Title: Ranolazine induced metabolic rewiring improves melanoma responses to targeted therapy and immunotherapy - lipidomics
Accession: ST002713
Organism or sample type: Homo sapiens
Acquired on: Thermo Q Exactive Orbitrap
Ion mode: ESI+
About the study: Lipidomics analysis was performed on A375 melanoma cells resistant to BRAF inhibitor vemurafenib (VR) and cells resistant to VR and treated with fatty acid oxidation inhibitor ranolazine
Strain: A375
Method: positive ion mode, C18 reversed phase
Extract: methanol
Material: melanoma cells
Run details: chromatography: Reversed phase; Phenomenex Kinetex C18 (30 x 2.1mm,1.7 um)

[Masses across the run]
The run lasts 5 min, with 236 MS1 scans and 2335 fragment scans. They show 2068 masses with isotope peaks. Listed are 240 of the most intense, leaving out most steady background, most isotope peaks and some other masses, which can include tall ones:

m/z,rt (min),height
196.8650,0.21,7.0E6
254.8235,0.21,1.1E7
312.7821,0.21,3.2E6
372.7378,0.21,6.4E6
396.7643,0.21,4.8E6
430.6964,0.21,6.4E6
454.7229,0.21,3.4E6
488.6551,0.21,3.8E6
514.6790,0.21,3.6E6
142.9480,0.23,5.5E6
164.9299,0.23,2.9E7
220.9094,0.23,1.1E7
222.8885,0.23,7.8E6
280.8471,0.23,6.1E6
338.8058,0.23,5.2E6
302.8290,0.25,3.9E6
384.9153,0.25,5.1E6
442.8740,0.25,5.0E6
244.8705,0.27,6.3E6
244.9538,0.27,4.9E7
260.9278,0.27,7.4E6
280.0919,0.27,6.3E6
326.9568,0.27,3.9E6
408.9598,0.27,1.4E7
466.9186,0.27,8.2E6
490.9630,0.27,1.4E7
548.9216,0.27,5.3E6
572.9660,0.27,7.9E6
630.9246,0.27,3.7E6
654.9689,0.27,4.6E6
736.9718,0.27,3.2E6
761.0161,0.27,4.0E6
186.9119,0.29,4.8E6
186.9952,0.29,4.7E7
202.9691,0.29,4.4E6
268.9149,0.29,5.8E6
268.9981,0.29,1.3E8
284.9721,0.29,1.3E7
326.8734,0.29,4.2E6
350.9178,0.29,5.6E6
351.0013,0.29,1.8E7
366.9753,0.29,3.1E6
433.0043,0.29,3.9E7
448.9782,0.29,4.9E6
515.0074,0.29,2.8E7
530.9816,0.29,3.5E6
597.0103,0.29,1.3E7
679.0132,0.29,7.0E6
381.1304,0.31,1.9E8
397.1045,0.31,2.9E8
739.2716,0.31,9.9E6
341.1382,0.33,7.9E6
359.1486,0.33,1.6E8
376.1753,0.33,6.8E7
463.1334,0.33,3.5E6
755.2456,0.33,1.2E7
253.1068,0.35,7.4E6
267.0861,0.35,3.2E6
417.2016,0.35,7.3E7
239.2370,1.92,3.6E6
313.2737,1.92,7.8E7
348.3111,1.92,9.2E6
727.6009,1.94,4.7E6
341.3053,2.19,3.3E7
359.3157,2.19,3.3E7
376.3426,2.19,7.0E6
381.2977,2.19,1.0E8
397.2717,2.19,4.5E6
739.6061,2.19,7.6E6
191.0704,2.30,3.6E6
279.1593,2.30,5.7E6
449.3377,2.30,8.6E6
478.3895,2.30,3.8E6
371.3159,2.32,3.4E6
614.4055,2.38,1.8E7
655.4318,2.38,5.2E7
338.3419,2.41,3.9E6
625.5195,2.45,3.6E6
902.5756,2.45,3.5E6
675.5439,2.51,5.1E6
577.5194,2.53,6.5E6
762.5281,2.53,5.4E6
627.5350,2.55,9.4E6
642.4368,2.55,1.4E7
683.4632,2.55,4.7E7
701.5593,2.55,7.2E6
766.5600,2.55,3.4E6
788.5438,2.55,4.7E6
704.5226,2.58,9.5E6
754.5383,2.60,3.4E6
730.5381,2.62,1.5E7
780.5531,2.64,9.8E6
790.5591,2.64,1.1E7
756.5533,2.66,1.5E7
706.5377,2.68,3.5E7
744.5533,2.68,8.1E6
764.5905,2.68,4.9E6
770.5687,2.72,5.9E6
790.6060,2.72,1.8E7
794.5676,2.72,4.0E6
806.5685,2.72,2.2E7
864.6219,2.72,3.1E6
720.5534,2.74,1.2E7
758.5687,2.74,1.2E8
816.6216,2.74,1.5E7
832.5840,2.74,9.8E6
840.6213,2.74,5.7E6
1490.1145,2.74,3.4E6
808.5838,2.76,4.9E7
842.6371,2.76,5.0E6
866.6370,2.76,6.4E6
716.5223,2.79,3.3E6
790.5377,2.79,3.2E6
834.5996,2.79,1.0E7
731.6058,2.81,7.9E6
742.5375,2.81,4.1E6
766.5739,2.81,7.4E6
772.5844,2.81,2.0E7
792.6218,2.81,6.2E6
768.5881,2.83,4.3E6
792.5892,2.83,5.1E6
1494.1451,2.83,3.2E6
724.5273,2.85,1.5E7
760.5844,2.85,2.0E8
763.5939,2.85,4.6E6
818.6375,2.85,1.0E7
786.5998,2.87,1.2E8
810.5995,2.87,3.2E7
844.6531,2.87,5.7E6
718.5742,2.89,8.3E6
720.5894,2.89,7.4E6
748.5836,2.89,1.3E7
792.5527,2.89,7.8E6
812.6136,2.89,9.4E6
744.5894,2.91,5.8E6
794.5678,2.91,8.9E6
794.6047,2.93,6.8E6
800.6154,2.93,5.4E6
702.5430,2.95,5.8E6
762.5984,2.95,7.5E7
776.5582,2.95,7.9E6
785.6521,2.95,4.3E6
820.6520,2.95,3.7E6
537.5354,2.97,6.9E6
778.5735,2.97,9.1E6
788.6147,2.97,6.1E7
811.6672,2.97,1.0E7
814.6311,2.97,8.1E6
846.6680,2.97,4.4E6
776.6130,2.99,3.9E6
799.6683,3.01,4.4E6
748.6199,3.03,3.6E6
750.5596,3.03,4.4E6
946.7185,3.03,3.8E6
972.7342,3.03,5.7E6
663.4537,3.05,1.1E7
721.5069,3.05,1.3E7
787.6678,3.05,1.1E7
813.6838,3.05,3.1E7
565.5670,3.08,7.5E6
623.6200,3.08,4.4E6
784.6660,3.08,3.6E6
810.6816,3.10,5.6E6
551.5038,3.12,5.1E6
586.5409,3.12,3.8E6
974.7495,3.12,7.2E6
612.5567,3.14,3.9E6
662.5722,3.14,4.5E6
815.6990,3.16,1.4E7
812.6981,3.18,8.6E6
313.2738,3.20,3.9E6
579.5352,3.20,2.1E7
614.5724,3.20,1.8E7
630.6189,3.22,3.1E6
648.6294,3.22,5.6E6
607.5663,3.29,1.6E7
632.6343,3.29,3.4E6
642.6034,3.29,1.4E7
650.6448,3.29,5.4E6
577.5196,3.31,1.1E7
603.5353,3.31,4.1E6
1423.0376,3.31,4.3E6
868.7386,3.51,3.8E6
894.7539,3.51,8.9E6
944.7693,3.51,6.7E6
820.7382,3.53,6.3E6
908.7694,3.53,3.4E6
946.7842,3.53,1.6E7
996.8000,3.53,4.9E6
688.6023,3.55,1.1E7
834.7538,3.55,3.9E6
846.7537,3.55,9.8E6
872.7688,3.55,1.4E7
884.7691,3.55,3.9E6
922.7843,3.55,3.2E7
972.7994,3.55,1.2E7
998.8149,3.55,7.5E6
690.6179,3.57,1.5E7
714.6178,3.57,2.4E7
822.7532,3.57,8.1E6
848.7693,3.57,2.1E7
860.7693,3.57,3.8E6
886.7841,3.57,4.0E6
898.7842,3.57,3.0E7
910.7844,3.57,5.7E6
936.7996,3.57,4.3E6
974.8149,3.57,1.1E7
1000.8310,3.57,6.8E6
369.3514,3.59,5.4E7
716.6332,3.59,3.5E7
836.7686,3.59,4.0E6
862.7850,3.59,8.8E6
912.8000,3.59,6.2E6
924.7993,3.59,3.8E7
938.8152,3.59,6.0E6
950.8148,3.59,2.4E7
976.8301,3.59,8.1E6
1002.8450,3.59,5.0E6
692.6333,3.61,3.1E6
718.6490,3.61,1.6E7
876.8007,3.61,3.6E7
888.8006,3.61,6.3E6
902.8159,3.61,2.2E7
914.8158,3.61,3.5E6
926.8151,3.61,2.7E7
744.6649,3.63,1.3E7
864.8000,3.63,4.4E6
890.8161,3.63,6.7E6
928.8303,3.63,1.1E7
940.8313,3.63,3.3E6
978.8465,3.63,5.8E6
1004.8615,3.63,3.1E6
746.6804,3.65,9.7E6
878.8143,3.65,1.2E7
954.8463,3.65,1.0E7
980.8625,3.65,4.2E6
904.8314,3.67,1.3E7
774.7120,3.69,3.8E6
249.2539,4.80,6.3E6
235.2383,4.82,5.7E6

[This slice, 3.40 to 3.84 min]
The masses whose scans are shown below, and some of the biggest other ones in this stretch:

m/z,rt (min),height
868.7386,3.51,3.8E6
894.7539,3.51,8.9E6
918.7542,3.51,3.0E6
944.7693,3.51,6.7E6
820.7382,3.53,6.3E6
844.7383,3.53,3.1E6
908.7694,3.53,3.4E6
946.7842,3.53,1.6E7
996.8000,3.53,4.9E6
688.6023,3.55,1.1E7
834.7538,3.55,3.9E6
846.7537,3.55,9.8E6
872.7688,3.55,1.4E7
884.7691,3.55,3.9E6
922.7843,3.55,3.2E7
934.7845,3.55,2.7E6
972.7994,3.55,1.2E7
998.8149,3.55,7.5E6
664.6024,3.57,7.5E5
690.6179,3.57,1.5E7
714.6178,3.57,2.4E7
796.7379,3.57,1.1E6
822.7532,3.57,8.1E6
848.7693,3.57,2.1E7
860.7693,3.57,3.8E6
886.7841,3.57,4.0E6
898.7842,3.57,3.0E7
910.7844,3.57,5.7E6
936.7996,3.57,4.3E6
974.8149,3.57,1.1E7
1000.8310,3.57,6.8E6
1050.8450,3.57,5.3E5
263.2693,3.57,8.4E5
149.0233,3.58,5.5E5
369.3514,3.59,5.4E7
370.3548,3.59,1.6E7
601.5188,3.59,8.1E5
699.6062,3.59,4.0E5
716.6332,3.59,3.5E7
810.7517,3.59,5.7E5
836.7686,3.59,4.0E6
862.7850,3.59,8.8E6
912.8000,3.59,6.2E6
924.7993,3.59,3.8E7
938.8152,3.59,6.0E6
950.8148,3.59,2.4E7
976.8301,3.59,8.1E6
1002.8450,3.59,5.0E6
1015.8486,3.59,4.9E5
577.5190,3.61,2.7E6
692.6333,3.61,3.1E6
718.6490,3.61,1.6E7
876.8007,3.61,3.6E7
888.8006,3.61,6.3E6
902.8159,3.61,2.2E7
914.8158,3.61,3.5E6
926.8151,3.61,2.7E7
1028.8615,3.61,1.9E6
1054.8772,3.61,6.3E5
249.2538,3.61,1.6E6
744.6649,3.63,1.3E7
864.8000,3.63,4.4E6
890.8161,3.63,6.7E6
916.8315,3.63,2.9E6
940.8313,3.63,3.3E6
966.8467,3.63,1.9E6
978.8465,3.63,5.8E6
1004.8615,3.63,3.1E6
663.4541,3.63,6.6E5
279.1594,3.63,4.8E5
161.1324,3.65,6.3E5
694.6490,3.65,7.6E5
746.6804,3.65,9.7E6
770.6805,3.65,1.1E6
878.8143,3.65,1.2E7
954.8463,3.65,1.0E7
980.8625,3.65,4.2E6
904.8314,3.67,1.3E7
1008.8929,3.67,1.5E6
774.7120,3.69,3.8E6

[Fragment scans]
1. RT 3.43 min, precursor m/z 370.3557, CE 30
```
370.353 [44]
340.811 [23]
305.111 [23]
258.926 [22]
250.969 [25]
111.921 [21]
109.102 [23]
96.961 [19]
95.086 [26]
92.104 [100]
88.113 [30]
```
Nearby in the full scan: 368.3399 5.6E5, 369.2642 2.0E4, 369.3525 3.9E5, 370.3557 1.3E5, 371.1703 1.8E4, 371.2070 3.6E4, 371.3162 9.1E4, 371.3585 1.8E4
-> Ion formula probably C27H45+. What was isolated is the M+1 isotope of that ion.

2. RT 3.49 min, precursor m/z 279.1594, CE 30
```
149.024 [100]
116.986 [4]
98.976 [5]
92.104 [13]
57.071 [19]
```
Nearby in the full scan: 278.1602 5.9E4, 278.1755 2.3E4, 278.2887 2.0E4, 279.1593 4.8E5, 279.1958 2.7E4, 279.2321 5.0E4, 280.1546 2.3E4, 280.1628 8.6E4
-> Tentatively MEHP, CCCCC(CC)COC(=O)c1ccccc1C(=O)O (C16H22O4, [M+H]+). Likely class: Benzene and substituted derivatives.
Structure candidates for C16H22O4 [M+H]+, most likely first: MEHP, CCCCC(CC)COC(=O)c1ccccc1C(=O)O: 53%; Dibutyl phthalate, CCCCOC(=O)c1ccccc1C(=O)OCCCC: 8%; Octyl hydrogen phthalate, CCCCCCCCOC(=O)c1ccccc1C(=O)O: 6%; Diisobutyl phthalate, CC(C)COC(=O)c1ccccc1C(=O)OCC(C)C: 4%; none of these: 29%
Fragment ions: 149.024 C8H5O3+; 57.071 C4H9+

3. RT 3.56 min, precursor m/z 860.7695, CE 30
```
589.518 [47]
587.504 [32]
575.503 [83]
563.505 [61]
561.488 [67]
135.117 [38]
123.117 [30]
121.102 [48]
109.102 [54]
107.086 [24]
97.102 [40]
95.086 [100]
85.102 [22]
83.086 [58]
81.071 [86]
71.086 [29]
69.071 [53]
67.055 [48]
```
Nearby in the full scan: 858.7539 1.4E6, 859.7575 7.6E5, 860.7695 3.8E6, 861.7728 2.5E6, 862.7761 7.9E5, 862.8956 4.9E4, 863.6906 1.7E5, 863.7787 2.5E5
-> [M+NH4]+ of TG 51:3, C54H98O6 (rule-based lipid annotation). Only the total of carbons and double bonds is known.
Fragment ions: 587.504 C38H67O4+; 563.505 C36H67O4+; 135.117 C10H15+; 123.117 C9H15+; 121.102 C9H13+; 109.102 C8H13+; 107.086 C8H11+; 97.102 C7H13+; 95.086 C7H11+; 85.102 C6H13+; 83.086 C6H11+; 81.071 C6H9+; 71.086 C5H11+; 69.071 C5H9+; 67.055 C5H7+

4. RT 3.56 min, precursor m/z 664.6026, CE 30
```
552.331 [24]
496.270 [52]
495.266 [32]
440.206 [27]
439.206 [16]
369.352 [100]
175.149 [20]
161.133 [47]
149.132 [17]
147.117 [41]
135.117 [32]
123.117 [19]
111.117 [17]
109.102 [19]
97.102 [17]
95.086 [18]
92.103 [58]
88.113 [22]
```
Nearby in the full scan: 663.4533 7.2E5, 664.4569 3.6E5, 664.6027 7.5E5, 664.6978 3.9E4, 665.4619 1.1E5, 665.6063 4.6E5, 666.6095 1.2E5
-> Composition C45H78NO2+; not identified further. Likely class: Steroids and steroid derivatives.
Fragment ions: 369.352 C27H45+; 175.149 C13H19+; 161.133 C12H17+; 147.117 C11H15+; 135.117 C10H15+; 123.117 C9H15+; 111.117 C8H15+; 109.102 C8H13+; 97.102 C7H13+; 95.086 C7H11+

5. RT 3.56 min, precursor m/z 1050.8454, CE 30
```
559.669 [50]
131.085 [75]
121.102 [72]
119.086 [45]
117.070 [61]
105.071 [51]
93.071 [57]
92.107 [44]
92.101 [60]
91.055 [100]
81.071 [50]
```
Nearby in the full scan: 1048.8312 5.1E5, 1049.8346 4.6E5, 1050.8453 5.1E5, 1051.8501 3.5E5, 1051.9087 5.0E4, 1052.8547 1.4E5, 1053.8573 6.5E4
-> Ion formula probably C67H113NNaO6+. Another ion of the same compound would help confirm this.
Fragment ions: 121.102 C9H13+; 119.086 C9H11+; 117.070 C9H9+; 105.071 C8H9+; 93.071 C7H9+; 91.055 C7H7+; 81.071 C6H9+

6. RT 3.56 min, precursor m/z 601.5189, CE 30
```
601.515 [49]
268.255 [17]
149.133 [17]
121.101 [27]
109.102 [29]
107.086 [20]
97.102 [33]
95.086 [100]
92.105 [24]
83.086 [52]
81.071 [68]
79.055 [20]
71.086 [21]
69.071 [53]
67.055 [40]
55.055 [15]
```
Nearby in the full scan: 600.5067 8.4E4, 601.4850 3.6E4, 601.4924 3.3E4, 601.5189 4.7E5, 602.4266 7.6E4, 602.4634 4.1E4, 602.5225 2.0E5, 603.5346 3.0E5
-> Composition C39H69O4+; not identified further. Likely class: Glycerolipids.
Fragment ions: 601.515 C39H69O4+ (precursor); 149.133 C11H17+; 121.101 C9H13+; 109.102 C8H13+; 107.086 C8H11+; 97.102 C7H13+; 95.086 C7H11+; 83.086 C6H11+; 81.071 C6H9+; 79.055 C6H7+; 71.086 C5H11+; 69.071 C5H9+; 67.055 C5H7+; 55.055 C4H7+

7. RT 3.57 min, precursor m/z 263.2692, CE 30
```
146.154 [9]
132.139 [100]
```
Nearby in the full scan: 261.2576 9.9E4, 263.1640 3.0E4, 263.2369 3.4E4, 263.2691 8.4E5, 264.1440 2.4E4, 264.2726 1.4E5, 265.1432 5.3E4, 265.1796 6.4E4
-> Possibly a dimer of the ion at 132.139. Low-mass fragments fit 146.154 C8H20NO+, 132.139 C7H18NO+.

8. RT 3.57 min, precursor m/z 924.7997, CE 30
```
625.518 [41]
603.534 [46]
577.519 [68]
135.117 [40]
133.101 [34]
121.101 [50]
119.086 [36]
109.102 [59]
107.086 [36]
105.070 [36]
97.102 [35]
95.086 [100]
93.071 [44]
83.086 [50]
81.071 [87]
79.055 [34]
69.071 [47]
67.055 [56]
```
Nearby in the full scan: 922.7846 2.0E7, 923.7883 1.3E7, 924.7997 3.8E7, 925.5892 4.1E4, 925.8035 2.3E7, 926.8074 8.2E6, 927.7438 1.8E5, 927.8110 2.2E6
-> triacylglycerol; TG 56:6; C59H102O6; [M+NH4]+. Only the total of carbons and double bonds is known.
Fragment ions: 135.117 C10H15+; 133.101 C10H13+; 121.101 C9H13+; 119.086 C9H11+; 109.102 C8H13+; 107.086 C8H11+; 105.070 C8H9+; 97.102 C7H13+; 95.086 C7H11+; 93.071 C7H9+; 83.086 C6H11+; 81.071 C6H9+; 79.055 C6H7+; 69.071 C5H9+; 67.055 C5H7+

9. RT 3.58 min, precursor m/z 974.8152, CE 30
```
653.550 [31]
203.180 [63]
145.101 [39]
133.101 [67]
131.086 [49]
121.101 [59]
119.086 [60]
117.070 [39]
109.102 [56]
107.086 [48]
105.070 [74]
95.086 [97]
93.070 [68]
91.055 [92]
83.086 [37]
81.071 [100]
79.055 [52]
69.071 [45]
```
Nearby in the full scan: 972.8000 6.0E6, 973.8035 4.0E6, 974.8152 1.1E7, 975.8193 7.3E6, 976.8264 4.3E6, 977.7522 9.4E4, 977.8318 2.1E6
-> Composition C61H109NNaO6+; not identified further. Another ion of the same compound would help confirm this.
Fragment ions: 653.550 C41H74NaO4+; 203.180 C15H23+; 145.101 C11H13+; 133.101 C10H13+; 131.086 C10H11+; 121.101 C9H13+; 119.086 C9H11+; 117.070 C9H9+; 109.102 C8H13+; 107.086 C8H11+; 105.070 C8H9+; 95.086 C7H11+; 93.070 C7H9+; 91.055 C7H7+; 83.086 C6H11+; 81.071 C6H9+; 79.055 C6H7+; 69.071 C5H9+

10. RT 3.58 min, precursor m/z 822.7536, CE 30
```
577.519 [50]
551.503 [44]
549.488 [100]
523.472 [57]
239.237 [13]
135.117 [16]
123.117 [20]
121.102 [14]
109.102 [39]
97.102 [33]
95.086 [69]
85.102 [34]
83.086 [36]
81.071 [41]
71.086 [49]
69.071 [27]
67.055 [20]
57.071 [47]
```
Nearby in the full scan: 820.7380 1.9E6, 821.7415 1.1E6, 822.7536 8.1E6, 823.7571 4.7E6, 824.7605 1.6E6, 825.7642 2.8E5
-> Lipid: TG 48:1 (C51H96O6, [M+NH4]+).
Fragment ions: 239.237 C16H31O+; 135.117 C10H15+; 123.117 C9H15+; 121.102 C9H13+; 109.102 C8H13+; 97.102 C7H13+; 95.086 C7H11+; 85.102 C6H13+; 83.086 C6H11+; 81.071 C6H9+; 71.086 C5H11+; 69.071 C5H9+; 67.055 C5H7+; 57.071 C4H9+

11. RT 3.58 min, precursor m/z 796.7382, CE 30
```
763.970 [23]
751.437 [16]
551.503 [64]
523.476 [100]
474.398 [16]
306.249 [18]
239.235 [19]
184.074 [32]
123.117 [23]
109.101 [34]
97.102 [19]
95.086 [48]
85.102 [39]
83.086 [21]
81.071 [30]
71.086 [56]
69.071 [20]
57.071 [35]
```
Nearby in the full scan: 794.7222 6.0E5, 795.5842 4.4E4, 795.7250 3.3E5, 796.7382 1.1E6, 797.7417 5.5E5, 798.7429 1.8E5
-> Level 3: TG 46:0 | C49H94O6 | [M+NH4]+. Sum composition; the individual chains are not resolved.
Fragment ions: 523.476 C33H63O4+; 123.117 C9H15+; 109.101 C8H13+; 97.102 C7H13+; 95.086 C7H11+; 85.102 C6H13+; 83.086 C6H11+; 81.071 C6H9+; 71.086 C5H11+; 69.071 C5H9+; 57.071 C4H9+

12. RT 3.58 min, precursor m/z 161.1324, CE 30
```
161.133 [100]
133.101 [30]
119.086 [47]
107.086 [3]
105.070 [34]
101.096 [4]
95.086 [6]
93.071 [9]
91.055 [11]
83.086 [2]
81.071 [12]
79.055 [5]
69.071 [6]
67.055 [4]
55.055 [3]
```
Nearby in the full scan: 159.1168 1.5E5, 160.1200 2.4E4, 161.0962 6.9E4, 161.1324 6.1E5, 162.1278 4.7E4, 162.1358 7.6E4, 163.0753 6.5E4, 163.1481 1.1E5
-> Composition C12H17+; not identified further.
Fragment ions: 161.133 C12H17+ (precursor); 133.101 C10H13+ loss of C2H4; 119.086 C9H11+ loss of C3H6; 107.086 C8H11+ loss of C4H6; 105.070 C8H9+ loss of C4H8; 95.086 C7H11+ loss of C5H6; 93.071 C7H9+ loss of C5H8; 91.055 C7H7+ loss of C5H10; 83.086 C6H11+ loss of C6H6; 81.071 C6H9+ loss of C6H8; 79.055 C6H7+ loss of C6H10; 69.071 C5H9+ loss of C7H8; 67.055 C5H7+ loss of C7H10; 55.055 C4H7+

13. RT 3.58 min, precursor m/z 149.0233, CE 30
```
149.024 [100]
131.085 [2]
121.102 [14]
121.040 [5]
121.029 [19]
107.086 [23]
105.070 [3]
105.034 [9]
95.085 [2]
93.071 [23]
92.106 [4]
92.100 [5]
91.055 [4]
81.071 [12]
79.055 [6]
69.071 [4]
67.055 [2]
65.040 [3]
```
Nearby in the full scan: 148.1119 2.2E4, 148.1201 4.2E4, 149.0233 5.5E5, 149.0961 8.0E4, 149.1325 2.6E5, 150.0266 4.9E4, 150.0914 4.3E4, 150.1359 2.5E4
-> Composition C8H5O3+; not identified further. May be an in-source fragment.

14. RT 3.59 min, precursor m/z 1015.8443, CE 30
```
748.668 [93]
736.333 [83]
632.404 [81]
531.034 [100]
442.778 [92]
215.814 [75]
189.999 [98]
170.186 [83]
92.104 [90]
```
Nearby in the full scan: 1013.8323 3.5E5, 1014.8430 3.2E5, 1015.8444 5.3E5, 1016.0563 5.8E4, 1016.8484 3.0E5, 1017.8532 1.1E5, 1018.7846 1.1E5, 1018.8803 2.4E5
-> Composition C65H111N2O6+; not identified further. Another ion of the same compound would help confirm this. Some main peaks are unassigned, so the spectrum may be mixed.

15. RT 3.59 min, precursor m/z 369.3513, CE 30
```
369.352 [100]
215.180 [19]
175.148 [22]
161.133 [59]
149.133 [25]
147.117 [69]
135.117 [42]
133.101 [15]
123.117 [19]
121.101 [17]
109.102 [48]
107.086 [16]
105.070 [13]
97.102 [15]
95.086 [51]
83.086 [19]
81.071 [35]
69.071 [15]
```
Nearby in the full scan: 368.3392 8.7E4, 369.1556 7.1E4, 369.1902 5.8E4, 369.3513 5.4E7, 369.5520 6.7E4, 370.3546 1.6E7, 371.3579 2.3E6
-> Composition C27H45+; not identified further. Likely class: Steroids and steroid derivatives. May be an in-source fragment.
Fragment ions: 369.352 C27H45+ (precursor); 215.180 C16H23+; 175.148 C13H19+; 161.133 C12H17+; 149.133 C11H17+; 147.117 C11H15+; 135.117 C10H15+; 133.101 C10H13+; 123.117 C9H15+; 121.101 C9H13+; 109.102 C8H13+; 107.086 C8H11+; 105.070 C8H9+; 97.102 C7H13+; 95.086 C7H11+; 83.086 C6H11+; 81.071 C6H9+; 69.071 C5H9+

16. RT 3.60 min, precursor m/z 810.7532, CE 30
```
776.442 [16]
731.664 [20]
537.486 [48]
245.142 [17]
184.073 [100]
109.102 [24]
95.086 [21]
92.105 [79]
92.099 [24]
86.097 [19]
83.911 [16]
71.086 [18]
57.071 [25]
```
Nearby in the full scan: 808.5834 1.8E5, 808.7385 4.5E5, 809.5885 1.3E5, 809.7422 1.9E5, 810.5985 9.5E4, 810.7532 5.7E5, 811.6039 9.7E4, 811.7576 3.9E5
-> Low-mass fragments fit 109.102 C8H13+, 95.086 C7H11+, 86.097 C5H12N+, 71.086 C5H11+, 57.071 C4H9+.

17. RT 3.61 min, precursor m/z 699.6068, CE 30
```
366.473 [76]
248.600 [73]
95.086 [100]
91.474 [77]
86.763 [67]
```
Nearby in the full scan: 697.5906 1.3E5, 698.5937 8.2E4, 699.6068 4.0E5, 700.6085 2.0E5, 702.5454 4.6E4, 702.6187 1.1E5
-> Ion formula probably C47H80NaO2+. Another ion of the same compound would help confirm this. Some main peaks are unassigned, so the spectrum may be mixed.

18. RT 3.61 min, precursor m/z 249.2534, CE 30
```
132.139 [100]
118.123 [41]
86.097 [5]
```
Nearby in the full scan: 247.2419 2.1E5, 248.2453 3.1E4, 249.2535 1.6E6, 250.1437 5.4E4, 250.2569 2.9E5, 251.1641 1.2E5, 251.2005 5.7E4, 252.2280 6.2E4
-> Low-mass fragments fit 132.139 C7H18NO+, 118.123 C6H16NO+.

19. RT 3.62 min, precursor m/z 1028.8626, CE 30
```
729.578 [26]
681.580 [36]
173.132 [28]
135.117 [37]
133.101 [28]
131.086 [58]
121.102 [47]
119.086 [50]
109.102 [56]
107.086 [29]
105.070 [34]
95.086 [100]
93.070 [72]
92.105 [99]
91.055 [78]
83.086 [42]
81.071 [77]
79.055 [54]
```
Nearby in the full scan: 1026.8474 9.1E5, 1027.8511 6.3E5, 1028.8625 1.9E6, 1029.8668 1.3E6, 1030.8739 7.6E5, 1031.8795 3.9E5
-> Ion formula probably C67H114NO6+.
Fragment ions: 135.117 C10H15+; 133.101 C10H13+; 131.086 C10H11+; 121.102 C9H13+; 119.086 C9H11+; 109.102 C8H13+; 107.086 C8H11+; 105.070 C8H9+; 95.086 C7H11+; 93.070 C7H9+; 91.055 C7H7+; 83.086 C6H11+; 81.071 C6H9+; 79.055 C6H7+

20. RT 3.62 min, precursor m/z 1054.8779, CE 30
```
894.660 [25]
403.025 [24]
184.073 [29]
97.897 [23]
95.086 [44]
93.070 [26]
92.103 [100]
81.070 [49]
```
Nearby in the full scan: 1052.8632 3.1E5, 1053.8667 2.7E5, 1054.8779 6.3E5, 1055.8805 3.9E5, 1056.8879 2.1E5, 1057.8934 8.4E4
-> Ion formula probably C67H117NNaO6+. Another ion of the same compound would help confirm this.

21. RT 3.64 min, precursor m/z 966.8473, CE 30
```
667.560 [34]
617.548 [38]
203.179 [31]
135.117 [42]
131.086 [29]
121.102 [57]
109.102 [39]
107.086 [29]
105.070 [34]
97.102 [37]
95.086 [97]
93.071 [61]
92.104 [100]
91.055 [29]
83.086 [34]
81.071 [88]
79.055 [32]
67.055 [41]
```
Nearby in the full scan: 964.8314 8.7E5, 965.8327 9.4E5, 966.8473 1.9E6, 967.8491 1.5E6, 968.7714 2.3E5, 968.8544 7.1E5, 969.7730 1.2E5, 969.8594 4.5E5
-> Ion formula probably C62H112NO6+.
Fragment ions: 667.560 C43H73NO4+•; 135.117 C10H15+; 131.086 C10H11+; 121.102 C9H13+; 109.102 C8H13+; 107.086 C8H11+; 105.070 C8H9+; 97.102 C7H13+; 95.086 C7H11+; 93.071 C7H9+; 91.055 C7H7+; 83.086 C6H11+; 81.071 C6H9+; 79.055 C6H7+; 67.055 C5H7+

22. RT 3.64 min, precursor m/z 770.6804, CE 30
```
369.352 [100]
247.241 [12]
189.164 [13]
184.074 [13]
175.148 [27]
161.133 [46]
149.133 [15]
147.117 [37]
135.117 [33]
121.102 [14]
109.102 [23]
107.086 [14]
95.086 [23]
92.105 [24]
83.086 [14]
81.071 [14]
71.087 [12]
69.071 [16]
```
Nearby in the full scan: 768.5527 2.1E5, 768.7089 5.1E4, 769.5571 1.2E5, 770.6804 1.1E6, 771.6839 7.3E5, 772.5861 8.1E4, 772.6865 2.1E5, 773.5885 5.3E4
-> Composition C53H88NO2+; not identified further. Likely class: Steroids and steroid derivatives.
Fragment ions: 175.148 C13H19+; 161.133 C12H17+; 149.133 C11H17+; 147.117 C11H15+; 135.117 C10H15+; 121.102 C9H13+; 109.102 C8H13+; 107.086 C8H11+; 95.086 C7H11+; 83.086 C6H11+; 81.071 C6H9+; 71.087 C5H11+; 69.071 C5H9+

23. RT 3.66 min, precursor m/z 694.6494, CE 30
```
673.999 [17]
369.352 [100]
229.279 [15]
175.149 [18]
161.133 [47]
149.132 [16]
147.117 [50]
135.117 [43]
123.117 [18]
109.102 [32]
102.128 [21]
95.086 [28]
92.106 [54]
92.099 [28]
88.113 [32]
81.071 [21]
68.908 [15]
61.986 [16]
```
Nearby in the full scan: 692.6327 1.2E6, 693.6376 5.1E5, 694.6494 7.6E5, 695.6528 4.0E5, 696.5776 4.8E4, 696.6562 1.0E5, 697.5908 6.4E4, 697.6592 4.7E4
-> Composition C47H84NO2+; not identified further. Likely class: Steroids and steroid derivatives.
Fragment ions: 175.149 C13H19+; 161.133 C12H17+; 147.117 C11H15+; 135.117 C10H15+; 123.117 C9H15+; 109.102 C8H13+; 95.086 C7H11+; 81.071 C6H9+

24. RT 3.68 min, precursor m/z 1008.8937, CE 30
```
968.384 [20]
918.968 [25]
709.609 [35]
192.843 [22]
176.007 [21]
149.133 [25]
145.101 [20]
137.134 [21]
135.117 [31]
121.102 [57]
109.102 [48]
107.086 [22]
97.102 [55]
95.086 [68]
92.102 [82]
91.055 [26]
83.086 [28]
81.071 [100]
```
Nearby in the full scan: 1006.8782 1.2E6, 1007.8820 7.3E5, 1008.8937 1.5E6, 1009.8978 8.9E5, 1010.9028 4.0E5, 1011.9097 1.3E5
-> C65H118NO6+; most likely C65H114O6 as [M+NH4]+. No structure assigned. Likely class: Glycerolipids.
Fragment ions: 149.133 C11H17+; 145.101 C11H13+; 137.134 C10H17+; 135.117 C10H15+; 121.102 C9H13+; 109.102 C8H13+; 107.086 C8H11+; 97.102 C7H13+; 95.086 C7H11+; 91.055 C7H7+; 83.086 C6H11+; 81.071 C6H9+

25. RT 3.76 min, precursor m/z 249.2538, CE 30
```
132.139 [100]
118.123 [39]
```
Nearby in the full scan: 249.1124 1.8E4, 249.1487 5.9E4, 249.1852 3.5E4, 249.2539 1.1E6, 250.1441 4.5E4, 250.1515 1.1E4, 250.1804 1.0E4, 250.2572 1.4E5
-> Low-mass fragments fit 132.139 C7H18NO+, 118.123 C6H16NO+.

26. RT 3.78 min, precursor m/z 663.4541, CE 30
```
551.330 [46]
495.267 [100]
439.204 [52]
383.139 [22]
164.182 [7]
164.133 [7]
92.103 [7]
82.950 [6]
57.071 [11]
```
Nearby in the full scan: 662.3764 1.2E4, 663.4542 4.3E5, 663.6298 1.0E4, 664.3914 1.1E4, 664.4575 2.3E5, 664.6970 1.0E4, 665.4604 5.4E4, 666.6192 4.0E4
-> [M+H]+ of C42H63O4P, probably Tris(2,4-di-tert-butylphenyl)phosphate, CC(C)(C)c1ccc(OP(=O)(Oc2ccc(C(C)(C)C)cc2C(C)(C)C)Oc2ccc(C(C)(C)C)cc2C(C)(C)C)c(C(C)(C)C)c1. Likely class: Organic phosphoric acids and derivatives.
Structure candidates for C42H63O4P [M+H]+, most likely first: Tris(2,4-di-tert-butylphenyl)phosphate, CC(C)(C)c1ccc(OP(=O)(Oc2ccc(C(C)(C)C)cc2C(C)(C)C)Oc2ccc(C(C)(C)C)cc2C(C)(C)C)c(C(C)(C)C)c1: 76%; tris(3,5-ditert-butylphenyl) phosphate, CC(C)(C)c1cc(OP(=O)(Oc2cc(C(C)(C)C)cc(C(C)(C)C)c2)Oc2cc(C(C)(C)C)cc(C(C)(C)C)c2)cc(C(C)(C)C)c1: 4%; none of these: 20%
Fragment ions: 551.330 C34H48O4P+; 495.267 C30H40O4P+; 439.204 C26H32O4P+; 57.071 C4H9+ from *C(C)(C)C

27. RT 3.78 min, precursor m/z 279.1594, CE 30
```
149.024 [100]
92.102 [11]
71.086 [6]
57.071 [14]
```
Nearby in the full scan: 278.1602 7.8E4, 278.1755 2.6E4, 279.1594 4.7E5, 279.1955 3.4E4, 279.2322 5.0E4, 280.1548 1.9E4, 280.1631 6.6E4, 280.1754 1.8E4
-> Tentatively MEHP, CCCCC(CC)COC(=O)c1ccccc1C(=O)O (C16H22O4, [M+H]+). Likely class: Benzene and substituted derivatives.
Structure candidates for C16H22O4 [M+H]+, most likely first: MEHP, CCCCC(CC)COC(=O)c1ccccc1C(=O)O: 53%; Dibutyl phthalate, CCCCOC(=O)c1ccccc1C(=O)OCCCC: 8%; Octyl hydrogen phthalate, CCCCCCCCOC(=O)c1ccccc1C(=O)O: 6%; Diisobutyl phthalate, CC(C)COC(=O)c1ccccc1C(=O)OCC(C)C: 4%; none of these: 29%
Fragment ions: 149.024 C8H5O3+; 71.086 C5H11+; 57.071 C4H9+

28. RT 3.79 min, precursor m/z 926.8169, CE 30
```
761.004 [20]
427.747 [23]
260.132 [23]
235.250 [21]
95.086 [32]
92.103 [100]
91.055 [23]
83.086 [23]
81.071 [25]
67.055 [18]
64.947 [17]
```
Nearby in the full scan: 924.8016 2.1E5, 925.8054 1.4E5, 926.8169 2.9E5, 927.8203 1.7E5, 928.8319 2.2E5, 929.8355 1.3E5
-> Composition C57H109NNaO6+; not identified further. Another ion of the same compound would help confirm this. Some main peaks are unassigned, so the spectrum may be mixed.

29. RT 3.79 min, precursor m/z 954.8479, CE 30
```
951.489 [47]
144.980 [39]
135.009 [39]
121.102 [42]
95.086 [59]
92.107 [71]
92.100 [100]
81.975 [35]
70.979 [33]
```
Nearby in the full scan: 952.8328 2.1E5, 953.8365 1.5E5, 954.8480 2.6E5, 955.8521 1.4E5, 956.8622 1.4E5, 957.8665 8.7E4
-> Ion formula probably C61H112NO6+. Some main peaks are unassigned, so the spectrum may be mixed.

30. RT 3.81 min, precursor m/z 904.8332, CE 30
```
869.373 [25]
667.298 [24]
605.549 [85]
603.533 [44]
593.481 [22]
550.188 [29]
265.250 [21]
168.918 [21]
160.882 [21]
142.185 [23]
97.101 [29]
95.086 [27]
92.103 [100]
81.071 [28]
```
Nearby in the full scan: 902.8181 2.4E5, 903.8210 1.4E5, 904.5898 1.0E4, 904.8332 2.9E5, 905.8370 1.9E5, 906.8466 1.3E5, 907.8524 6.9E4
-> Composition C57H110NO6+; not identified further. Some main peaks are unassigned, so the spectrum may be mixed.

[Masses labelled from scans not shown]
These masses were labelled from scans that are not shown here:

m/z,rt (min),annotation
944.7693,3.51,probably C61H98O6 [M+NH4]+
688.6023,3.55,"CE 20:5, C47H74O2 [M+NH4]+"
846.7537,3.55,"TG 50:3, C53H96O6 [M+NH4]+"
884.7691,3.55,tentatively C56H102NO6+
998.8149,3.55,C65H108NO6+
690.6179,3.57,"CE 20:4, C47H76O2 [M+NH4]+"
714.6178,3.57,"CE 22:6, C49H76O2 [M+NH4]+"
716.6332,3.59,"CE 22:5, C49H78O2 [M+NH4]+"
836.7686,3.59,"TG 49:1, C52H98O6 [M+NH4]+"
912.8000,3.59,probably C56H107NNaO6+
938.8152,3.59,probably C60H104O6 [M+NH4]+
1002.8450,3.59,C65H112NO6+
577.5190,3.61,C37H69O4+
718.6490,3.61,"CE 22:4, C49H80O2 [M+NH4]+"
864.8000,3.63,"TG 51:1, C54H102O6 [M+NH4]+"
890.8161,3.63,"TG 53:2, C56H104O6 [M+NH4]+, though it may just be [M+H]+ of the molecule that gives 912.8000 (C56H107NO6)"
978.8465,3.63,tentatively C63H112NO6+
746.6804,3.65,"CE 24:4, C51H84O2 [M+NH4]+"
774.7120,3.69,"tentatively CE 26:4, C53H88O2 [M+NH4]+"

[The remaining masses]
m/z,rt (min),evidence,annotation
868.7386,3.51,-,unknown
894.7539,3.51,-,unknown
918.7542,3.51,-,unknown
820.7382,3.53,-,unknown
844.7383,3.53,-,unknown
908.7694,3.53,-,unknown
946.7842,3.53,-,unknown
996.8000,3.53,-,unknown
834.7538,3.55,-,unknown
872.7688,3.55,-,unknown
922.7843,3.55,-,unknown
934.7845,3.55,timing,probably [M+2Na-H]+ of the molecule that gives 912.8000 (C56H107NO6)
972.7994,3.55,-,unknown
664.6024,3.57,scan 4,C45H78NO2+
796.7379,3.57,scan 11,"TG 46:0, C49H94O6 [M+NH4]+"
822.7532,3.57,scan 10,"TG 48:1, C51H96O6 [M+NH4]+"
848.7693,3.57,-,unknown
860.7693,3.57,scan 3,"TG 51:3, C54H98O6 [M+NH4]+"
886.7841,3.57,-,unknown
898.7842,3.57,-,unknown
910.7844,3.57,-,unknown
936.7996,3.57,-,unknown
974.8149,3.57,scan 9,probably C61H109NNaO6+
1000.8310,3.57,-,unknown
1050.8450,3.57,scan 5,tentatively C67H113NNaO6+
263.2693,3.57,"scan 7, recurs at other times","unknown (perhaps background, or a peak's tail)"
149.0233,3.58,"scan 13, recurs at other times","probably C8H5O3+ (perhaps background, or a peak's tail)"
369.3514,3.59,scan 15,C27H45+
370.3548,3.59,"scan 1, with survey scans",probably an isotope peak of 369.3514
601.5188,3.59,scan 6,C39H69O4+
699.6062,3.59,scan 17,tentatively C47H80NaO2+ (the spectrum may be mixed)
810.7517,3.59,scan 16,unknown
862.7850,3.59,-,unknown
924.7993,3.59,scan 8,"TG 56:6, C59H102O6 [M+NH4]+"
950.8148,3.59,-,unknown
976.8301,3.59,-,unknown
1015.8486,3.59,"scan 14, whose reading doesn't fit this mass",unknown
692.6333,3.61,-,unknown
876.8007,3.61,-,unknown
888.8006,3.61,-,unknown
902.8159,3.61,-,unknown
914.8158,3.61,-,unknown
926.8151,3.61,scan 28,probably C57H109NNaO6+ (the spectrum may be mixed)
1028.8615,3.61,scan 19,tentatively C67H114NO6+
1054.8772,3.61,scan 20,tentatively C67H117NNaO6+
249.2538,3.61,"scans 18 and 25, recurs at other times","unknown (perhaps background, or a peak's tail)"
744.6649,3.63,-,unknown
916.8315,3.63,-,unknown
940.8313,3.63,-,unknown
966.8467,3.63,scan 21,tentatively C62H112NO6+
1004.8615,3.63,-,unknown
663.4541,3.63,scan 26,"likely Tris(2,4-di-tert-butylphenyl)phosphate, C42H63O4P [M+H]+, usually a lab contaminant"
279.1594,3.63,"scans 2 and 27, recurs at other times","tentatively MEHP, C16H22O4 [M+H]+, usually a lab contaminant (perhaps background, or a peak's tail)"
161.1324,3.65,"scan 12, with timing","C12H17+, probably an in-source fragment of the molecule that gives 770.6805 (C53H88NO2+)"
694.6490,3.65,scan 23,C47H84NO2+
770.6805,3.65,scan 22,C53H88NO2+
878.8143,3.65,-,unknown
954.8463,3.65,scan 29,tentatively C61H112NO6+ (the spectrum may be mixed)
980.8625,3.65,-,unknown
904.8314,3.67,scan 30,probably C57H110NO6+ (the spectrum may be mixed)
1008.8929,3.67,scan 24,probably C65H114O6 [M+NH4]+

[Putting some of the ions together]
- At 3.59 min, 2 masses probably come from one molecule, C56H107NO6: 912.8000 [M+Na]+ and 934.7845 [M+2Na-H]+.